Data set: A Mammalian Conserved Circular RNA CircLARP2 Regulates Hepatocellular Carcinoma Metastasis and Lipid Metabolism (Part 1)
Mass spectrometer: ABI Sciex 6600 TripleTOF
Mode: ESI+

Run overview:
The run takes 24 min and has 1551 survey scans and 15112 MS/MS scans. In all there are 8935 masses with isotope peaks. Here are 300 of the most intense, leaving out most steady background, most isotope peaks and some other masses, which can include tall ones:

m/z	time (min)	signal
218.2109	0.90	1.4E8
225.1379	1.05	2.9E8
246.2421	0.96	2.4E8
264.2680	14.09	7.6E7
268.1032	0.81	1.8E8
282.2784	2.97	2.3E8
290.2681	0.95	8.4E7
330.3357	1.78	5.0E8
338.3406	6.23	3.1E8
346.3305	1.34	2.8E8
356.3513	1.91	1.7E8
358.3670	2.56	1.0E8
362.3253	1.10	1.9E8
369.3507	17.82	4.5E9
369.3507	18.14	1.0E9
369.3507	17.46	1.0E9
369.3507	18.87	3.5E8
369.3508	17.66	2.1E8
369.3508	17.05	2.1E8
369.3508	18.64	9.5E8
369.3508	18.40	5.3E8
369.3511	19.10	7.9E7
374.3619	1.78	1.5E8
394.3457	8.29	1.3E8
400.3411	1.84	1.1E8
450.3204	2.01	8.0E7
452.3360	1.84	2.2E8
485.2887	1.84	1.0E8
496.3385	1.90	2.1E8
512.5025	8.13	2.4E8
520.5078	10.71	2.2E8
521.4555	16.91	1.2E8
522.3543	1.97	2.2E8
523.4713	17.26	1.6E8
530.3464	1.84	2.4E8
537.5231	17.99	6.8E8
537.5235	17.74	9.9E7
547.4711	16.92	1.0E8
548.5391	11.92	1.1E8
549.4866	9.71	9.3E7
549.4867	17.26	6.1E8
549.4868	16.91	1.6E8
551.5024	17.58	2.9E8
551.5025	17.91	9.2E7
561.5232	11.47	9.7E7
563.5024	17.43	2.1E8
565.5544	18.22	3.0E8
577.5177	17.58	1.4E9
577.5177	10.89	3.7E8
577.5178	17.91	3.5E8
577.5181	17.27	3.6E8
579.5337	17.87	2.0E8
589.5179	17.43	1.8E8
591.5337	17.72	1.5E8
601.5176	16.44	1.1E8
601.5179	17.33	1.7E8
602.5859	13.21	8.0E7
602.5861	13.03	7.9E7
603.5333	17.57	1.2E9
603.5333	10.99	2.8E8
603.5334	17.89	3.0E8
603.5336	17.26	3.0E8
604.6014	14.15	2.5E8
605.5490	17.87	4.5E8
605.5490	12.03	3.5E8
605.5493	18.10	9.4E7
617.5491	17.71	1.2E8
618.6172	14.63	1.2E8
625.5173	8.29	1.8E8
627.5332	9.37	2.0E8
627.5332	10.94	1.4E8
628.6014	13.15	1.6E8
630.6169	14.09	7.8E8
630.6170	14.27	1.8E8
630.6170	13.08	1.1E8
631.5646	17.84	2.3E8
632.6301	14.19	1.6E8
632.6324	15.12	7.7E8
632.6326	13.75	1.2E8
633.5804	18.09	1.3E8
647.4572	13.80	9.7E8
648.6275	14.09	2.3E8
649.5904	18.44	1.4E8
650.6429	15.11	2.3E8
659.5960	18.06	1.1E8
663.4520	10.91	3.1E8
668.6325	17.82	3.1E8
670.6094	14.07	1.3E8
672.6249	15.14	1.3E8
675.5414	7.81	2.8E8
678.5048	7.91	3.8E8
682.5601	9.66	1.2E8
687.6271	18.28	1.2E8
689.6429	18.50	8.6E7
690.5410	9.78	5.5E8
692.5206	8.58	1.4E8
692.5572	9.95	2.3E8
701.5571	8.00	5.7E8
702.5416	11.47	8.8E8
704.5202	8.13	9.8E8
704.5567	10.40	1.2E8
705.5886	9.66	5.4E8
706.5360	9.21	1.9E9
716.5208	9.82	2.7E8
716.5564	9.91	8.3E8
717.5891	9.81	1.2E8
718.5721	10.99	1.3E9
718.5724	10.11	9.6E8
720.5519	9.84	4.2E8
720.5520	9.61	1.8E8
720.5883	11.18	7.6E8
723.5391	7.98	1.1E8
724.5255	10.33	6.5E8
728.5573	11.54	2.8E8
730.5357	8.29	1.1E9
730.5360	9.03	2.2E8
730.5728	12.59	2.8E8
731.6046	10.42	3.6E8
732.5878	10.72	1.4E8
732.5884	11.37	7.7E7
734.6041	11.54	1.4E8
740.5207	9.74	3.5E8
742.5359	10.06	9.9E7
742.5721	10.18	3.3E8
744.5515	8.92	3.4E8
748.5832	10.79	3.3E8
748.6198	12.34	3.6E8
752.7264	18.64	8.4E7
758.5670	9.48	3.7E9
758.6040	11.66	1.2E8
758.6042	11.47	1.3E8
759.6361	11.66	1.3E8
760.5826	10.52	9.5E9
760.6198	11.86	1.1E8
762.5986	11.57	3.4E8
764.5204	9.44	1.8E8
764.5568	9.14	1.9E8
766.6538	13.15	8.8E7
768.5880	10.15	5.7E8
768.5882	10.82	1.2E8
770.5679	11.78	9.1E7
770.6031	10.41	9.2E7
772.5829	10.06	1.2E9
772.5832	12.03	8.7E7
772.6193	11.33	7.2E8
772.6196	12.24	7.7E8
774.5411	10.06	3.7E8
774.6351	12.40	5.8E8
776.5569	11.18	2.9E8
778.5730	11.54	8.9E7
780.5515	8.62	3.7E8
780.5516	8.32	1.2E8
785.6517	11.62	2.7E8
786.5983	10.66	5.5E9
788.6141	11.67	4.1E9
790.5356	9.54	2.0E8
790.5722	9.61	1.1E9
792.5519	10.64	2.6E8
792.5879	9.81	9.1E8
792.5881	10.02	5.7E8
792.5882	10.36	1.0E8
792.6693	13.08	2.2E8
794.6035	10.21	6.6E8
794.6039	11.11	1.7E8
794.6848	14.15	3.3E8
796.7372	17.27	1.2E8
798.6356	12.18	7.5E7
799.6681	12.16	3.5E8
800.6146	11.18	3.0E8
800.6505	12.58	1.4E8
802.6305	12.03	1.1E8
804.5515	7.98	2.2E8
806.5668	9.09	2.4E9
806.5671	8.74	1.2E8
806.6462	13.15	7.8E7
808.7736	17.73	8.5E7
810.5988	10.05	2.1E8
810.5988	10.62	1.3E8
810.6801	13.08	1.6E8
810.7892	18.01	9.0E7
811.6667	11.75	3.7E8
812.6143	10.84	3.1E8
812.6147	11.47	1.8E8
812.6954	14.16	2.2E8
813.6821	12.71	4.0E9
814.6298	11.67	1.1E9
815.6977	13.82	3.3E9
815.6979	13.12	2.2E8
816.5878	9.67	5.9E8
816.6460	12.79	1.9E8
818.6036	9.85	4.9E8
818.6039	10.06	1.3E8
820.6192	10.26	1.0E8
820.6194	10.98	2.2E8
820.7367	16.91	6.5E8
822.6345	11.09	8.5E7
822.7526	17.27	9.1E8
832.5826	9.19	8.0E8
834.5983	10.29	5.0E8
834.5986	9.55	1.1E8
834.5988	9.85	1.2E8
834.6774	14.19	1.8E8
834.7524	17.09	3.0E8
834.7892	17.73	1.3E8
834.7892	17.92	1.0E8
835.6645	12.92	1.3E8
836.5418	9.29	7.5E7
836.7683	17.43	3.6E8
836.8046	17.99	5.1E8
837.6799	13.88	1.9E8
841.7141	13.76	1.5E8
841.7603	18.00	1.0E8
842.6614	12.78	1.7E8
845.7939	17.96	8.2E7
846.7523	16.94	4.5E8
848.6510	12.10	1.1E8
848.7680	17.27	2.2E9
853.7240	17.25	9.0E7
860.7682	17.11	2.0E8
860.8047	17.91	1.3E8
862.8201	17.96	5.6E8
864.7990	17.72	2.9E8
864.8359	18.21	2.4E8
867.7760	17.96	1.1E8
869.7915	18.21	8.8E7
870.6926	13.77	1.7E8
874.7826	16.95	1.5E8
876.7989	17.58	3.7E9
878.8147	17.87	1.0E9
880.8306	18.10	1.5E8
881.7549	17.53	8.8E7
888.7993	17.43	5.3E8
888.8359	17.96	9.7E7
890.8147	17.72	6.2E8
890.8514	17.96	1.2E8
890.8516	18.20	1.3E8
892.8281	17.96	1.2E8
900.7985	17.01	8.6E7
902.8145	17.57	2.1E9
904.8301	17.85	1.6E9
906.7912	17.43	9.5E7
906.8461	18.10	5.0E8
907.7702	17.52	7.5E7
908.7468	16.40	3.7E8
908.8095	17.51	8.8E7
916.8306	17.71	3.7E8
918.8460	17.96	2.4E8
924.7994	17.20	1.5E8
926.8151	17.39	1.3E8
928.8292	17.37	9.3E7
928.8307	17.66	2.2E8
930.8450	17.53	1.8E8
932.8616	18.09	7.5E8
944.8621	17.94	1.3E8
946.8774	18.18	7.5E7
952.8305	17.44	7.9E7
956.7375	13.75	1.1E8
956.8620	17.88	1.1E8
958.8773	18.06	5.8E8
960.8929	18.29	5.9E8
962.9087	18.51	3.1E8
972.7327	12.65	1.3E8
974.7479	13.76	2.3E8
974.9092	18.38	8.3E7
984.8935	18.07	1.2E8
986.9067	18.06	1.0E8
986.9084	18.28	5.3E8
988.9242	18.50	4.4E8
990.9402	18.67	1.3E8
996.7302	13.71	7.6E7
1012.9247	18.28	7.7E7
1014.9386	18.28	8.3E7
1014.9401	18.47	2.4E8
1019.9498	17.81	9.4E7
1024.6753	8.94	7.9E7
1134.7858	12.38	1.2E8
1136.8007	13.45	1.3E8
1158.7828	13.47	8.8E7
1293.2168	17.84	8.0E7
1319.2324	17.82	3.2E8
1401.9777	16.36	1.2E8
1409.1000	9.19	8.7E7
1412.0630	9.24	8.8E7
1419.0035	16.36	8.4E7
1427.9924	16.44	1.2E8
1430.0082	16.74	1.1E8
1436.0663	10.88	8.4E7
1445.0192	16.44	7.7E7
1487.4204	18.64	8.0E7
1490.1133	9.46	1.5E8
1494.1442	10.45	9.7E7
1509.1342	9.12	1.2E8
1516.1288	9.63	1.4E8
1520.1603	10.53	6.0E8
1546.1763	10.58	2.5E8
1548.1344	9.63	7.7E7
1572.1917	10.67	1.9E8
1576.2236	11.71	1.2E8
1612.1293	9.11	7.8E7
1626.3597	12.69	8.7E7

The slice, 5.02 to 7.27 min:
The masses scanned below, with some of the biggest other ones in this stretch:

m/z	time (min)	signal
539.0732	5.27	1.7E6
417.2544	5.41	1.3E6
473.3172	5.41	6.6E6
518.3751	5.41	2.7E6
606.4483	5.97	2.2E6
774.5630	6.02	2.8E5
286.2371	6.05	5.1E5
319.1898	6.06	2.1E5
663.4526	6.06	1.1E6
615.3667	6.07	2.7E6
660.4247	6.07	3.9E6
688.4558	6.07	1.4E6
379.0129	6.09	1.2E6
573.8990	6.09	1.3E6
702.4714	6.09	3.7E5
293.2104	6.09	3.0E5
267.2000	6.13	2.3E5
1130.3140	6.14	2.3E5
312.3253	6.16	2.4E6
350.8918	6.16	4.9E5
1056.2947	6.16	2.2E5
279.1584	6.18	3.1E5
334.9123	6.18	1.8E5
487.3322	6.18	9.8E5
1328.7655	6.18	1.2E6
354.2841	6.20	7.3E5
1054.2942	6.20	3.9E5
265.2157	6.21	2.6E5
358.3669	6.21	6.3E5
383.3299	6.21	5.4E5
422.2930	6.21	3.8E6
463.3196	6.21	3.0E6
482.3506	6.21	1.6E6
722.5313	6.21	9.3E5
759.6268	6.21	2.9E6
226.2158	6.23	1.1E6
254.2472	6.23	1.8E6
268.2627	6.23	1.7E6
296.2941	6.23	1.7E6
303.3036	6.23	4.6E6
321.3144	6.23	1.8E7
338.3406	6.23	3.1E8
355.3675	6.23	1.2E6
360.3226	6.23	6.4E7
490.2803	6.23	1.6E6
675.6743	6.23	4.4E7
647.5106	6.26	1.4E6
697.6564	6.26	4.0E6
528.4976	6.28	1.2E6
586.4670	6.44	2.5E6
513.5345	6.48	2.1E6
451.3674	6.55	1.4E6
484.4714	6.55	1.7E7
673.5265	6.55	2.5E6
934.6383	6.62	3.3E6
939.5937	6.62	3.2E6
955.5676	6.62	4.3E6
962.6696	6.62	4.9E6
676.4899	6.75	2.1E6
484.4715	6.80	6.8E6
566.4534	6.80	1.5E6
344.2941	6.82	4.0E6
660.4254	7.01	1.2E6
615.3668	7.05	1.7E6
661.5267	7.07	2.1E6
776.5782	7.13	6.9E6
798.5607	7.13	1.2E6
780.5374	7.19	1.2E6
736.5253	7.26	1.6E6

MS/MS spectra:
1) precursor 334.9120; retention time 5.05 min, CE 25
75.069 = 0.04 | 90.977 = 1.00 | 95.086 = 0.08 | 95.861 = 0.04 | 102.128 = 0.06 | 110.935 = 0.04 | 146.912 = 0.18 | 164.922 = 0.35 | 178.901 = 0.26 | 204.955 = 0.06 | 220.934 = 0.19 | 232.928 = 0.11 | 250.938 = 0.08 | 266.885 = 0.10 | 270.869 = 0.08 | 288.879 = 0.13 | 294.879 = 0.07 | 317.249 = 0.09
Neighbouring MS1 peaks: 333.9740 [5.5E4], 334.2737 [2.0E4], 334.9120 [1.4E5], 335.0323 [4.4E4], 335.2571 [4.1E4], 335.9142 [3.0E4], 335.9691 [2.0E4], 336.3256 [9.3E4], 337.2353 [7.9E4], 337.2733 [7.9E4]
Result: Reads as inorganic or metal-containing ion.

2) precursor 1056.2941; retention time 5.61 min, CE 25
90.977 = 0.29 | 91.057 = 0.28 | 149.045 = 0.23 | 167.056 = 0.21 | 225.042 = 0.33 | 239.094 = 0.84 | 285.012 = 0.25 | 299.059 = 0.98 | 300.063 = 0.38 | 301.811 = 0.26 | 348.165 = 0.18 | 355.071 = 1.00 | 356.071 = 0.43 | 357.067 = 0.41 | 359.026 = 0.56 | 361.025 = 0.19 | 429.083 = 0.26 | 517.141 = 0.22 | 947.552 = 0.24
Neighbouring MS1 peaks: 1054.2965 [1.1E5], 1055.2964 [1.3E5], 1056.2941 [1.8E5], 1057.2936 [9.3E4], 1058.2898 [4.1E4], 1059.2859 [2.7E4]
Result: Reads as siloxane background ion.

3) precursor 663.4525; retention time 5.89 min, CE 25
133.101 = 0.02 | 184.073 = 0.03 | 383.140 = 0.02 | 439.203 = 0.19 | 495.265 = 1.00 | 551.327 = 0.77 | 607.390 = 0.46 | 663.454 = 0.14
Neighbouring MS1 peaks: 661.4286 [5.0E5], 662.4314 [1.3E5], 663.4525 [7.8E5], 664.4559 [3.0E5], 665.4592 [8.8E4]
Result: Fragment formulas: 607.390 C38H56O4P+, 551.327 C34H48O4P+, 495.265 C30H40O4P+, 439.203 C26H32O4P+. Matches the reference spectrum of Tris(2,4-di-tert-butylphenyl)phosphate. Formula C42H63O4P, ion [M+H]+, structure c1cc(OP(=O)(Oc2ccc(C(C)(C)C)cc2C(C)(C)C)Oc2ccc(C(C)(C)C)cc2C(C)(C)C)c(C(C)(C)C)cc1C(C)(C)C. Belongs to Organic acids and derivatives > Organic phosphoric acids and derivatives.

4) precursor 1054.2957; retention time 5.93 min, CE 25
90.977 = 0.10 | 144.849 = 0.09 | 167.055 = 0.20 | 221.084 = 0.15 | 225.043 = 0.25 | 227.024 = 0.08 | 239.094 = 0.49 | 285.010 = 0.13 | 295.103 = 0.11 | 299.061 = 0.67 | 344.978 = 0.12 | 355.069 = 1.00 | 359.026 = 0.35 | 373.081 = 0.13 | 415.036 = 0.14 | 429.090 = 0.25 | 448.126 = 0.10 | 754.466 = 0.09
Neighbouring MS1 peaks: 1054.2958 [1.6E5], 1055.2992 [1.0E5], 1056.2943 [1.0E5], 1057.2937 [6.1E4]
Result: Reads as siloxane background ion.

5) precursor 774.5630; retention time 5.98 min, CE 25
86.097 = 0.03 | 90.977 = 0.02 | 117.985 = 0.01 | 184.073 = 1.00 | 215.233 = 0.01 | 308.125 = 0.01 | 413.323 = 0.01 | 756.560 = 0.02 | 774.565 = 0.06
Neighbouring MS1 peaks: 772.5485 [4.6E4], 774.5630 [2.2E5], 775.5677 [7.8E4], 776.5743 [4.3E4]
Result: Probably PC 34:2;O, C42H80NO9P, as [M+H]+.

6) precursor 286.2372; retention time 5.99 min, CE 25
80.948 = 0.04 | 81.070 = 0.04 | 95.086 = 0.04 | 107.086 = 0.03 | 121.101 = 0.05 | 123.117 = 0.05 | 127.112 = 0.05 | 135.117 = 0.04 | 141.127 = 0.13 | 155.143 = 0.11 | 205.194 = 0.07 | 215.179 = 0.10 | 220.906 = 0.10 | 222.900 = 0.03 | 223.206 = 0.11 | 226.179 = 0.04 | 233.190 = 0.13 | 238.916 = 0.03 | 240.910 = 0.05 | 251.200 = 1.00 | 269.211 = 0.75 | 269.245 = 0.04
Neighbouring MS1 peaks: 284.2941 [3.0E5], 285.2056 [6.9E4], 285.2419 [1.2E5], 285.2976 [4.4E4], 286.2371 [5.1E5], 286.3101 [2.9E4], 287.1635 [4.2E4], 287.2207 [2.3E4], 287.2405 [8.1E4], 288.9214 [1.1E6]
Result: Assigned ions: 269.211 C16H29O3+, 251.200 C16H27O2+, 233.190 C16H25O+, 223.206 C15H27O+, 155.143 C10H19O+, 141.127 C9H17O+. C16H32NO3+; most likely C16H28O3 as [M+NH4]+. No structure assigned.

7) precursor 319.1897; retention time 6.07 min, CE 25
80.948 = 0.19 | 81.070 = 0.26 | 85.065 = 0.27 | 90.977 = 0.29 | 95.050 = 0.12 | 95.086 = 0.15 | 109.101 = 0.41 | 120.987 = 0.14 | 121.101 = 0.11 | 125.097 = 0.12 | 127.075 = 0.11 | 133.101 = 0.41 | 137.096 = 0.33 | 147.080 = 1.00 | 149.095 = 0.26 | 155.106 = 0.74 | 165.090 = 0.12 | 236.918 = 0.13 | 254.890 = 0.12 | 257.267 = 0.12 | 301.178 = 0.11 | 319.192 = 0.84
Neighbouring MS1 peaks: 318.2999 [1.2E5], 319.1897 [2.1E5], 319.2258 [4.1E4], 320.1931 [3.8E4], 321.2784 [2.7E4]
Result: Peaks explained: 155.106 C9H15O2+, 147.080 C10H11O+. Composition C19H27O4+; not identified further.

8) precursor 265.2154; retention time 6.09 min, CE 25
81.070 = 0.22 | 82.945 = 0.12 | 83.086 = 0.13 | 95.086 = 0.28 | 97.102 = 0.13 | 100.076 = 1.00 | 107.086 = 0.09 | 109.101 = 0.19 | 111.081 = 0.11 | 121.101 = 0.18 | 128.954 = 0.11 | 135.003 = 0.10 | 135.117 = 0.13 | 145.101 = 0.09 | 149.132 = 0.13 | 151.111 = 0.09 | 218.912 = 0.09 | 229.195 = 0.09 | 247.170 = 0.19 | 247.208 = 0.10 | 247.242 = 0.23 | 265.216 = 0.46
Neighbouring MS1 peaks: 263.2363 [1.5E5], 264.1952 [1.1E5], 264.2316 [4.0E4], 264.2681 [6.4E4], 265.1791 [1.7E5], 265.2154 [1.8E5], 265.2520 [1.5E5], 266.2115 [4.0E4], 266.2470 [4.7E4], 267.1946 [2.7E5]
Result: Best ion formula, uncertain: C17H29O2+. The spectrum may be mixed.

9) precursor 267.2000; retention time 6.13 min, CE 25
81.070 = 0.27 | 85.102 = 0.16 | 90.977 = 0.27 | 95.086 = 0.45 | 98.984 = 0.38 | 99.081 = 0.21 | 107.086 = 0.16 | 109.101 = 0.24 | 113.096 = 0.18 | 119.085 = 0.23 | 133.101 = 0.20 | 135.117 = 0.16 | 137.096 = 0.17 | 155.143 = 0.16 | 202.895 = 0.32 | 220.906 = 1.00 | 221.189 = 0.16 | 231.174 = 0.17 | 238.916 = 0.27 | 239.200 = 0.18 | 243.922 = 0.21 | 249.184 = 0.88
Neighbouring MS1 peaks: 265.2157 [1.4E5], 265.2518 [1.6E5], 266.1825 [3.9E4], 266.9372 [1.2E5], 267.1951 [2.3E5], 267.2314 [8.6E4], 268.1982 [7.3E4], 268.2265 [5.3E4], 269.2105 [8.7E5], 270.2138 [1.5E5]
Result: No confident match or formula.

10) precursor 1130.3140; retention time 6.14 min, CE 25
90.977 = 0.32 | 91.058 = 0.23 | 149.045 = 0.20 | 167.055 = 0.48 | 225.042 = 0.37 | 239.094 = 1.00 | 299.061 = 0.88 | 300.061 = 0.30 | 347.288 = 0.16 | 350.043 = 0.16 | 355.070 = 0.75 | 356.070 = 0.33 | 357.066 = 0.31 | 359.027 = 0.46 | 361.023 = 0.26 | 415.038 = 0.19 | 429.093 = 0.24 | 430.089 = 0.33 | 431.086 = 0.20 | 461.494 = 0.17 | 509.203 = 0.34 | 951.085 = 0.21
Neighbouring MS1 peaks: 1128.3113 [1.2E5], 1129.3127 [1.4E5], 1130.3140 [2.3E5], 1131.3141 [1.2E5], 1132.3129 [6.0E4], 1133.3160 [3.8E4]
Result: Reads as siloxane background ion.

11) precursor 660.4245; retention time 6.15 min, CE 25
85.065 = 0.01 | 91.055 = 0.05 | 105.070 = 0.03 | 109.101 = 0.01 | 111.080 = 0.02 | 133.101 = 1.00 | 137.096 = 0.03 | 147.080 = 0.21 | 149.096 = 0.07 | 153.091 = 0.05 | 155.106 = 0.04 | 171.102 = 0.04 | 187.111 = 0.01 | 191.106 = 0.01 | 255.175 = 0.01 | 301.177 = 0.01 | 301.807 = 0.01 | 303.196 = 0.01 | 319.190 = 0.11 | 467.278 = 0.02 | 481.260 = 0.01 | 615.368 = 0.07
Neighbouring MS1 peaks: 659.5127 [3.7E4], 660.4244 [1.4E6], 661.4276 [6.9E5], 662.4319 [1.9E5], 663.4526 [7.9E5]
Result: Fragments with one fitting formula: 149.096 C10H13O+, 147.080 C10H11O+, 133.101 C10H13+, 91.055 C7H7+.

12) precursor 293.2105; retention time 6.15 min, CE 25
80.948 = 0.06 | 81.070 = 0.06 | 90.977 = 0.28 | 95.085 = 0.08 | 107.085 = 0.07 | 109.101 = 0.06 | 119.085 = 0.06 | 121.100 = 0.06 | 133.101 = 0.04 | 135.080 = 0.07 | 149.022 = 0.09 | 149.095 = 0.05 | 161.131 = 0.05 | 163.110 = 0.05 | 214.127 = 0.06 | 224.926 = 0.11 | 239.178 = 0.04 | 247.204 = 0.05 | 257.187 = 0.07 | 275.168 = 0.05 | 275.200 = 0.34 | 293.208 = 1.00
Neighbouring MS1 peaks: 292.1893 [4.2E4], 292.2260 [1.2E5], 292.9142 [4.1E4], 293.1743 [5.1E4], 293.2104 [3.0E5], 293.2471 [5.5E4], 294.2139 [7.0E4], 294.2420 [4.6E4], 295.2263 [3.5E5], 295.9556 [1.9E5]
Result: Mass differences fit H2O to 275.200, 3 H2O to 239.178. Fragments with one fitting formula: 95.085 C7H11+, 81.070 C6H9+.

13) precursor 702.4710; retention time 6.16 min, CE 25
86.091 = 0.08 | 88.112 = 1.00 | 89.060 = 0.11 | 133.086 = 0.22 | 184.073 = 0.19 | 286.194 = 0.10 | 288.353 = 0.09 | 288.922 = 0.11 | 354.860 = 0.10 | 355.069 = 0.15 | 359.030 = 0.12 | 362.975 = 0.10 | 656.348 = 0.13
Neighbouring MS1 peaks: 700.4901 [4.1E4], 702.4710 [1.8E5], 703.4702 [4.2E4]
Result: Fragments with one fitting formula: 133.086 C6H13O3+, 89.060 C4H9O2+, 88.112 C5H14N+. Often a marker: 133.086 (polyethylene glycol unit); isomers are possible. Ranked ion formulas (unconfirmed): C36H68N3O8S+, score 0.14.

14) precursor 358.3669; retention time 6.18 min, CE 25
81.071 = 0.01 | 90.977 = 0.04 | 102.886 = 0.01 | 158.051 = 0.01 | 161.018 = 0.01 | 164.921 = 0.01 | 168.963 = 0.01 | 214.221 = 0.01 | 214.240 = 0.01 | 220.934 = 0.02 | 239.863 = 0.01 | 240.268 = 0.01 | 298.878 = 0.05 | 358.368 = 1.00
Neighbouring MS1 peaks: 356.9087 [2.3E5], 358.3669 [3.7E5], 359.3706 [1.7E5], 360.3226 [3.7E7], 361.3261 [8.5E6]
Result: Best ion formula, uncertain: C22H48NO2+. A better scan would help confirm this.

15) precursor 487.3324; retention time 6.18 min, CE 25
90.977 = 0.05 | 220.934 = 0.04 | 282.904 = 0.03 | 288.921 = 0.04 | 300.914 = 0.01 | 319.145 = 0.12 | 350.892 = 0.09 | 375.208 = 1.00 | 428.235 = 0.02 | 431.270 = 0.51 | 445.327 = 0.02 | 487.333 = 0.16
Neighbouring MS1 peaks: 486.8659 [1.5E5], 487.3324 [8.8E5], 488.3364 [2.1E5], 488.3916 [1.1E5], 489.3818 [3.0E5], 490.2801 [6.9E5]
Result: Peaks explained: 431.270 C26H40O3P+, 375.208 C22H32O3P+, 319.145 C18H24O3P+. C30H48O3P+; most likely C30H47O3P as [M+H]+. No structure assigned. Likely class: Benzene and substituted derivatives.
Possible structures for C30H47O3P [M+H]+ (probability):
CCP(=O)(Oc1ccc(C(C)(C)C)cc1C(C)(C)C)Oc1ccc(C(C)(C)C)cc1C(C)(C)C (in silico), p=8%
bis(2,4-ditert-butyl-6-methylphenyl) hydrogen phosphite, Cc1cc(C(C)(C)C)cc(C(C)(C)C)c1OP(O)Oc1c(C)cc(C(C)(C)C)cc1C(C)(C)C, p=6%
bis(2,4-ditert-butylphenyl) ethyl phosphite, CCOP(Oc1ccc(C(C)(C)C)cc1C(C)(C)C)Oc1ccc(C(C)(C)C)cc1C(C)(C)C, p=4%
bis(2,6-ditert-butyl-4-methylphenyl) hydrogen phosphite, Cc1cc(C(C)(C)C)c(OP(O)Oc2c(C(C)(C)C)cc(C)cc2C(C)(C)C)c(C(C)(C)C)c1, p=4%
something else, p=78%

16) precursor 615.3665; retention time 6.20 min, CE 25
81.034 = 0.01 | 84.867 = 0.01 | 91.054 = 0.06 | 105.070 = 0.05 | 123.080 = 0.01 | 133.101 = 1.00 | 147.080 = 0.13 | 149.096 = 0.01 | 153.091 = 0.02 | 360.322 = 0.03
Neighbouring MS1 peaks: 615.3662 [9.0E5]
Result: Ranked ion formulas (unconfirmed): C39H51O6+, score 0.79. The first would be C39H50O6 as [M+H]+. Assuming C39H51O6+: assigned product ions: 147.080 C10H11O+, 133.101 C10H13+.

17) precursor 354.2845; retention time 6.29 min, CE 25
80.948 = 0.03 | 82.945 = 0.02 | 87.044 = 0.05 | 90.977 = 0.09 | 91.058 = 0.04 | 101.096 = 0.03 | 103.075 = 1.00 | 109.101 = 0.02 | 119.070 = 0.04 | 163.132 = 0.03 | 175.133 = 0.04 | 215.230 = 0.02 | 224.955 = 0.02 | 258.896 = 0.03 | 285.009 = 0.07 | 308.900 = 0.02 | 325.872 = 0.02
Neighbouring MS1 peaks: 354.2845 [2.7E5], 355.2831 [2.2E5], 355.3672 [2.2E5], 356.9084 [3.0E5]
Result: Assigned product ions: 119.070 C5H11O3+, 103.075 C5H11O2+, 87.044 C4H7O2+. Best ion formula, uncertain: C17H40NO6+.
Possible structures for C17H36O6 [M+NH4]+ (probability):
CCCCOCCOCCOCOCCOCCOCCCC, p=34%
something else, p=66%

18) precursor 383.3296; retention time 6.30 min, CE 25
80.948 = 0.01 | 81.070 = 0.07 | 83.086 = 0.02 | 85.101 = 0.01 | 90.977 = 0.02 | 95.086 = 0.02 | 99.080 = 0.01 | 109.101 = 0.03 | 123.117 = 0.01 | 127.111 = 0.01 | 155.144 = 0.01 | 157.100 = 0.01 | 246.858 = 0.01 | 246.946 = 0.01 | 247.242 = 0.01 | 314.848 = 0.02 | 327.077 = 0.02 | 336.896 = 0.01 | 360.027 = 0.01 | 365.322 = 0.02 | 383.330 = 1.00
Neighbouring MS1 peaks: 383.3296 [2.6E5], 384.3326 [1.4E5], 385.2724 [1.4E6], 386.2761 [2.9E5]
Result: C27H43O+; most likely C27H42O as [M+H]+. No structure assigned. A better scan would help confirm this.
Possible structures for C27H42O [M+H]+ (probability):
3,5-cholestadien-7-one, CC(C)CCCC(C)C1CCC2C3C(=O)C=C4C=CCCC4(C)C3CCC12C, p=24%
CC(C)CCCC(C)C1CCC2C3C(C=O)=C4C=CCCC4(C)C3CCC12C, p=8%
CC(C)CCCC(C)C1CCC2C3C=CC4=CC(O)C=CC4(C)C3CCC12C, p=6%
CC(C)CCCC(C)C1CCC2C3CC(=O)C4=CC=CCC4(C)C3CCC12C, p=3%
CC(C)CCCC(C)C1CCC2C3CC=C4C(=O)C=CCC4(C)C3CCC12C, p=3%
something else, p=56%

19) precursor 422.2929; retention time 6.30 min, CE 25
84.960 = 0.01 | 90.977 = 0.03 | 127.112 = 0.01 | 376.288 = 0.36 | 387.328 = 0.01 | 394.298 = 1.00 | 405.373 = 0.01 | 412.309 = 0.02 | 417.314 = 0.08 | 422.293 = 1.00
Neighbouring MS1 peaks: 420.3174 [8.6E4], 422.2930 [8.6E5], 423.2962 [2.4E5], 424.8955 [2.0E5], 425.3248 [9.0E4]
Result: Mass differences fit CO to 394.298, CH2O2 to 376.288. Ranked ion formulas (unconfirmed): C21H44NO5S+, score 0.69. The first would be C21H43NO5S as [M+H]+. Assuming C21H44NO5S+: assigned ions: 394.298 C20H44NO4S+, 376.288 C20H42NO3S+.

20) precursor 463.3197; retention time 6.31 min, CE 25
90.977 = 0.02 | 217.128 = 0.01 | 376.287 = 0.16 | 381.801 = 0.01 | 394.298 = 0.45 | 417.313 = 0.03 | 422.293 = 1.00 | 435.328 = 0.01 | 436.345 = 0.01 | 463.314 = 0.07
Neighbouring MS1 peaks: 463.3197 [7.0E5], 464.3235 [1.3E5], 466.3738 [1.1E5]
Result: Ranked ion formulas (unconfirmed): C25H44N4O2P+, score 0.47.

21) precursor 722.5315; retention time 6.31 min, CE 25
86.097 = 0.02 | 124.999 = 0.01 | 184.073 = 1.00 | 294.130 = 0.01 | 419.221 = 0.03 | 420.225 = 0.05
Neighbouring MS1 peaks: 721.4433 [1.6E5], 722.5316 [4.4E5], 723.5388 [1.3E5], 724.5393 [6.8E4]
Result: Best ion formula, uncertain: C38H77NO9P+.

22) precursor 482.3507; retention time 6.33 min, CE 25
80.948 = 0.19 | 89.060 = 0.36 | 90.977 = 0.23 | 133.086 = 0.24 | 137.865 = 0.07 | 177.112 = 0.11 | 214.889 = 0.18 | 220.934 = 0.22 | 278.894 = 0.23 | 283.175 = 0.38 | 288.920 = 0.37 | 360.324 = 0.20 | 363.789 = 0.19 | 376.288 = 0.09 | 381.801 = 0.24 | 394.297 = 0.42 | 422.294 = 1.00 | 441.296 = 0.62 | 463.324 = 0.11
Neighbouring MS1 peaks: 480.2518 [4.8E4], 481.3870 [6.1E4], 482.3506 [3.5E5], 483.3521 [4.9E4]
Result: Fragments with one fitting formula: 133.086 C6H13O3+, 89.060 C4H9O2+. Often a marker: 133.086 (polyethylene glycol unit), 89.060 (polyethylene glycol unit); isomers are possible.

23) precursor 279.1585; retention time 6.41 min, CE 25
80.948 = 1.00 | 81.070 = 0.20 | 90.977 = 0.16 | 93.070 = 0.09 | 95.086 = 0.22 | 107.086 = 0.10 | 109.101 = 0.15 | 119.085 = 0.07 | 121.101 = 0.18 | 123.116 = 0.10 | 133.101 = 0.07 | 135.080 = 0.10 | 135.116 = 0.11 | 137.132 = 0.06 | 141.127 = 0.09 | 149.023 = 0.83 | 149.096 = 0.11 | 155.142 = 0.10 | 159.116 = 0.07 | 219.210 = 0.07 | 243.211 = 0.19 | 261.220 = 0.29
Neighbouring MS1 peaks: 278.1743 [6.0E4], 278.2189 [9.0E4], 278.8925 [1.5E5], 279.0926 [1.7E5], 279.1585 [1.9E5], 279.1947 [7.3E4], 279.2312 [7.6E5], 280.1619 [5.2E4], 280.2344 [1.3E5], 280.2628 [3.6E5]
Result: Fragments: 149.023 C8H5O3+, 121.101 C9H13+, 95.086 C7H11+, 81.070 C6H9+. Composition C16H23O4+; not identified further. The spectrum may be mixed.

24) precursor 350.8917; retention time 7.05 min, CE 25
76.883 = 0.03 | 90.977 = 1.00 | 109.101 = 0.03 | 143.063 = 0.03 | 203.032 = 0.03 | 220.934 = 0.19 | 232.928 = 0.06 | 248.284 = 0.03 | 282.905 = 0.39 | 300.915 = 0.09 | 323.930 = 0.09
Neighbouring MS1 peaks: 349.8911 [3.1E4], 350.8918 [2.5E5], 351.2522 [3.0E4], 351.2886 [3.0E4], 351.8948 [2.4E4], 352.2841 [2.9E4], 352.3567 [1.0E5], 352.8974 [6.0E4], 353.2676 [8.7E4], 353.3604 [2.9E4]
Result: Reads as inorganic or metal-containing ion.

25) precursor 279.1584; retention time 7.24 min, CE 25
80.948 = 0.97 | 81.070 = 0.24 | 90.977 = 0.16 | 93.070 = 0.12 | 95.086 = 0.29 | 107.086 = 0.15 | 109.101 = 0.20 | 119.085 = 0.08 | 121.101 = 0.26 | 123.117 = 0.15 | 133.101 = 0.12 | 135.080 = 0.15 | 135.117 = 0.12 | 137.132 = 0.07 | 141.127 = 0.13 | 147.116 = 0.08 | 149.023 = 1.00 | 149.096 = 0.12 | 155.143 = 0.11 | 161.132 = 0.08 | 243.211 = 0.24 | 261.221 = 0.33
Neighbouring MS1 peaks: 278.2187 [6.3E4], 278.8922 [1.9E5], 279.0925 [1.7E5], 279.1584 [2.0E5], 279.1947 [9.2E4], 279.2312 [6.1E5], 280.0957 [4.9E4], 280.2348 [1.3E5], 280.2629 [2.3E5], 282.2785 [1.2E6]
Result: Assigned ions: 149.023 C8H5O3+, 121.101 C9H13+, 95.086 C7H11+. C16H23O4+; most likely C16H22O4 as [M+H]+. No structure assigned.
Possible structures for C16H22O4 [M+H]+ (probability):
Dibutyl phthalate, CCCCOC(=O)c1ccccc1C(=O)OCCCC, p=20%
Diisobutyl phthalate, CC(C)COC(=O)c1ccccc1C(=O)OCC(C)C, p=4%
Octyl hydrogen phthalate, CCCCCCCCOC(=O)c1ccccc1C(=O)O, p=4%
something else, p=72%

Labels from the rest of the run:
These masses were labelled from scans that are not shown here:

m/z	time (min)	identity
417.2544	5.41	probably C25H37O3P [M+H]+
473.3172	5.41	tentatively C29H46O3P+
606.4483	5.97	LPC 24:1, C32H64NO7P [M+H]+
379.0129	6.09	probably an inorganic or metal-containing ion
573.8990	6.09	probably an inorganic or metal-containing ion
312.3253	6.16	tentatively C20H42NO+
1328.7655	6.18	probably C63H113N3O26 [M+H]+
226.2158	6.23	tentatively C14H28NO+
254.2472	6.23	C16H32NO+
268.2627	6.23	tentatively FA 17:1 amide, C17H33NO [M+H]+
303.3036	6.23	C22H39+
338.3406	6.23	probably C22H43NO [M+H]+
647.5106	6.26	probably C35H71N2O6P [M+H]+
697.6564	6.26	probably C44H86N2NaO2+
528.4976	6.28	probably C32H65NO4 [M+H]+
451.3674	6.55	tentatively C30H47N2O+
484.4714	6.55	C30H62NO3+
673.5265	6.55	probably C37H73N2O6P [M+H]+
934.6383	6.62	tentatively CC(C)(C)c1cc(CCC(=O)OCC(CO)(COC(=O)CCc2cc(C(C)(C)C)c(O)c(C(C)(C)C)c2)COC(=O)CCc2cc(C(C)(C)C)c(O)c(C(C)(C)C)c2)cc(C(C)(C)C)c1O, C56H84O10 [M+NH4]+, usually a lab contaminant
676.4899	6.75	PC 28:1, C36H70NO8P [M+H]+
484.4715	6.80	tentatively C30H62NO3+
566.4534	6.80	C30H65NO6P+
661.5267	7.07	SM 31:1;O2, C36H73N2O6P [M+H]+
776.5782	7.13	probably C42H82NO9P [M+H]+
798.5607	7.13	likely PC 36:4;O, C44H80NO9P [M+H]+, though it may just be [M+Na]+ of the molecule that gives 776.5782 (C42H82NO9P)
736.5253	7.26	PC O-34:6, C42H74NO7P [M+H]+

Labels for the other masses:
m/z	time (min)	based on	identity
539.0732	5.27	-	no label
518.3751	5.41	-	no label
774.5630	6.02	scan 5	likely PC 34:2;O, C42H80NO9P [M+H]+
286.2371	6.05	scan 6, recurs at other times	probably C16H28O3 [M+NH4]+ (perhaps background, or a peak's tail)
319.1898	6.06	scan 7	C19H27O4+
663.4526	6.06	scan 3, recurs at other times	putatively Tris(2,4-di-tert-butylphenyl)phosphate, C42H63O4P [M+H]+, usually a lab contaminant (perhaps background, or a peak's tail)
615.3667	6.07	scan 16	no label
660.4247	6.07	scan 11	no label
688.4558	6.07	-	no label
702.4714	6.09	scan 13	no label
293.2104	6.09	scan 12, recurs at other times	no label (perhaps background, or a peak's tail)
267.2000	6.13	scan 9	no label
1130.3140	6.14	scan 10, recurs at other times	probably a siloxane background ion (perhaps background, or a peak's tail)
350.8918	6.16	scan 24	probably an inorganic or metal-containing ion
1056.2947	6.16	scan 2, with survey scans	probably an isotope peak of 1054.2942
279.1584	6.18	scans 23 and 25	probably C16H22O4 [M+H]+
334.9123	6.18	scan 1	probably an inorganic or metal-containing ion
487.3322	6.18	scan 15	probably C30H47O3P [M+H]+
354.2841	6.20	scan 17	tentatively C17H40NO6+
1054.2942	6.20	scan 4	probably a siloxane background ion
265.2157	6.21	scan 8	tentatively C17H29O2+ (the spectrum may be mixed)
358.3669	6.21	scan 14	tentatively C22H48NO2+
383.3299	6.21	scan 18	probably C27H42O [M+H]+
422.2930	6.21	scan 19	no label
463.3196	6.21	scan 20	no label
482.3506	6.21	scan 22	no label
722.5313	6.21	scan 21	tentatively C38H77NO9P+
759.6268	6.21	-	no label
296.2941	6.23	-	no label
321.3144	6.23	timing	probably [M+H-NH3]+ of the molecule that gives 338.3406 (C22H43NO)
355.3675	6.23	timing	probably [M+NH4]+ of the molecule that gives 338.3406 (C22H43NO)
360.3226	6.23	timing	probably [M+Na]+ of the molecule that gives 338.3406 (C22H43NO)
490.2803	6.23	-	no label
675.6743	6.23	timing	probably [2M+H]+ of the molecule that gives 338.3406 (C22H43NO)
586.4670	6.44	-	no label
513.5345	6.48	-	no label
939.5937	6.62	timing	probably [M+Na]+ of the molecule that gives 934.6383 (C56H84O10), usually a lab contaminant
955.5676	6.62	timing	probably [M+K]+ of the molecule that gives 934.6383 (C56H84O10), usually a lab contaminant
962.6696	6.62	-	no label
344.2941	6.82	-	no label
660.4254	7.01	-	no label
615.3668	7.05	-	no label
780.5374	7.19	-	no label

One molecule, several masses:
- At 6.23 min, 5 masses probably come from one molecule, C22H43NO: 338.3406 [M+H]+, 360.3226 [M+Na]+, 355.3675 [M+NH4]+, 675.6743 [2M+H]+ and 321.3144 [M+H-NH3]+.
- At 6.62 min, 3 masses probably come from one molecule, tentatively CC(C)(C)c1cc(CCC(=O)OCC(CO)(COC(=O)CCc2cc(C(C)(C)C)c(O)c(C(C)(C)C)c2)COC(=O)CCc2cc(C(C)(C)C)c(O)c(C(C)(C)C)c2)cc(C(C)(C)C)c1O (C56H84O10), usually a lab contaminant: 934.6383 [M+NH4]+, 939.5937 [M+Na]+ and 955.5676 [M+K]+.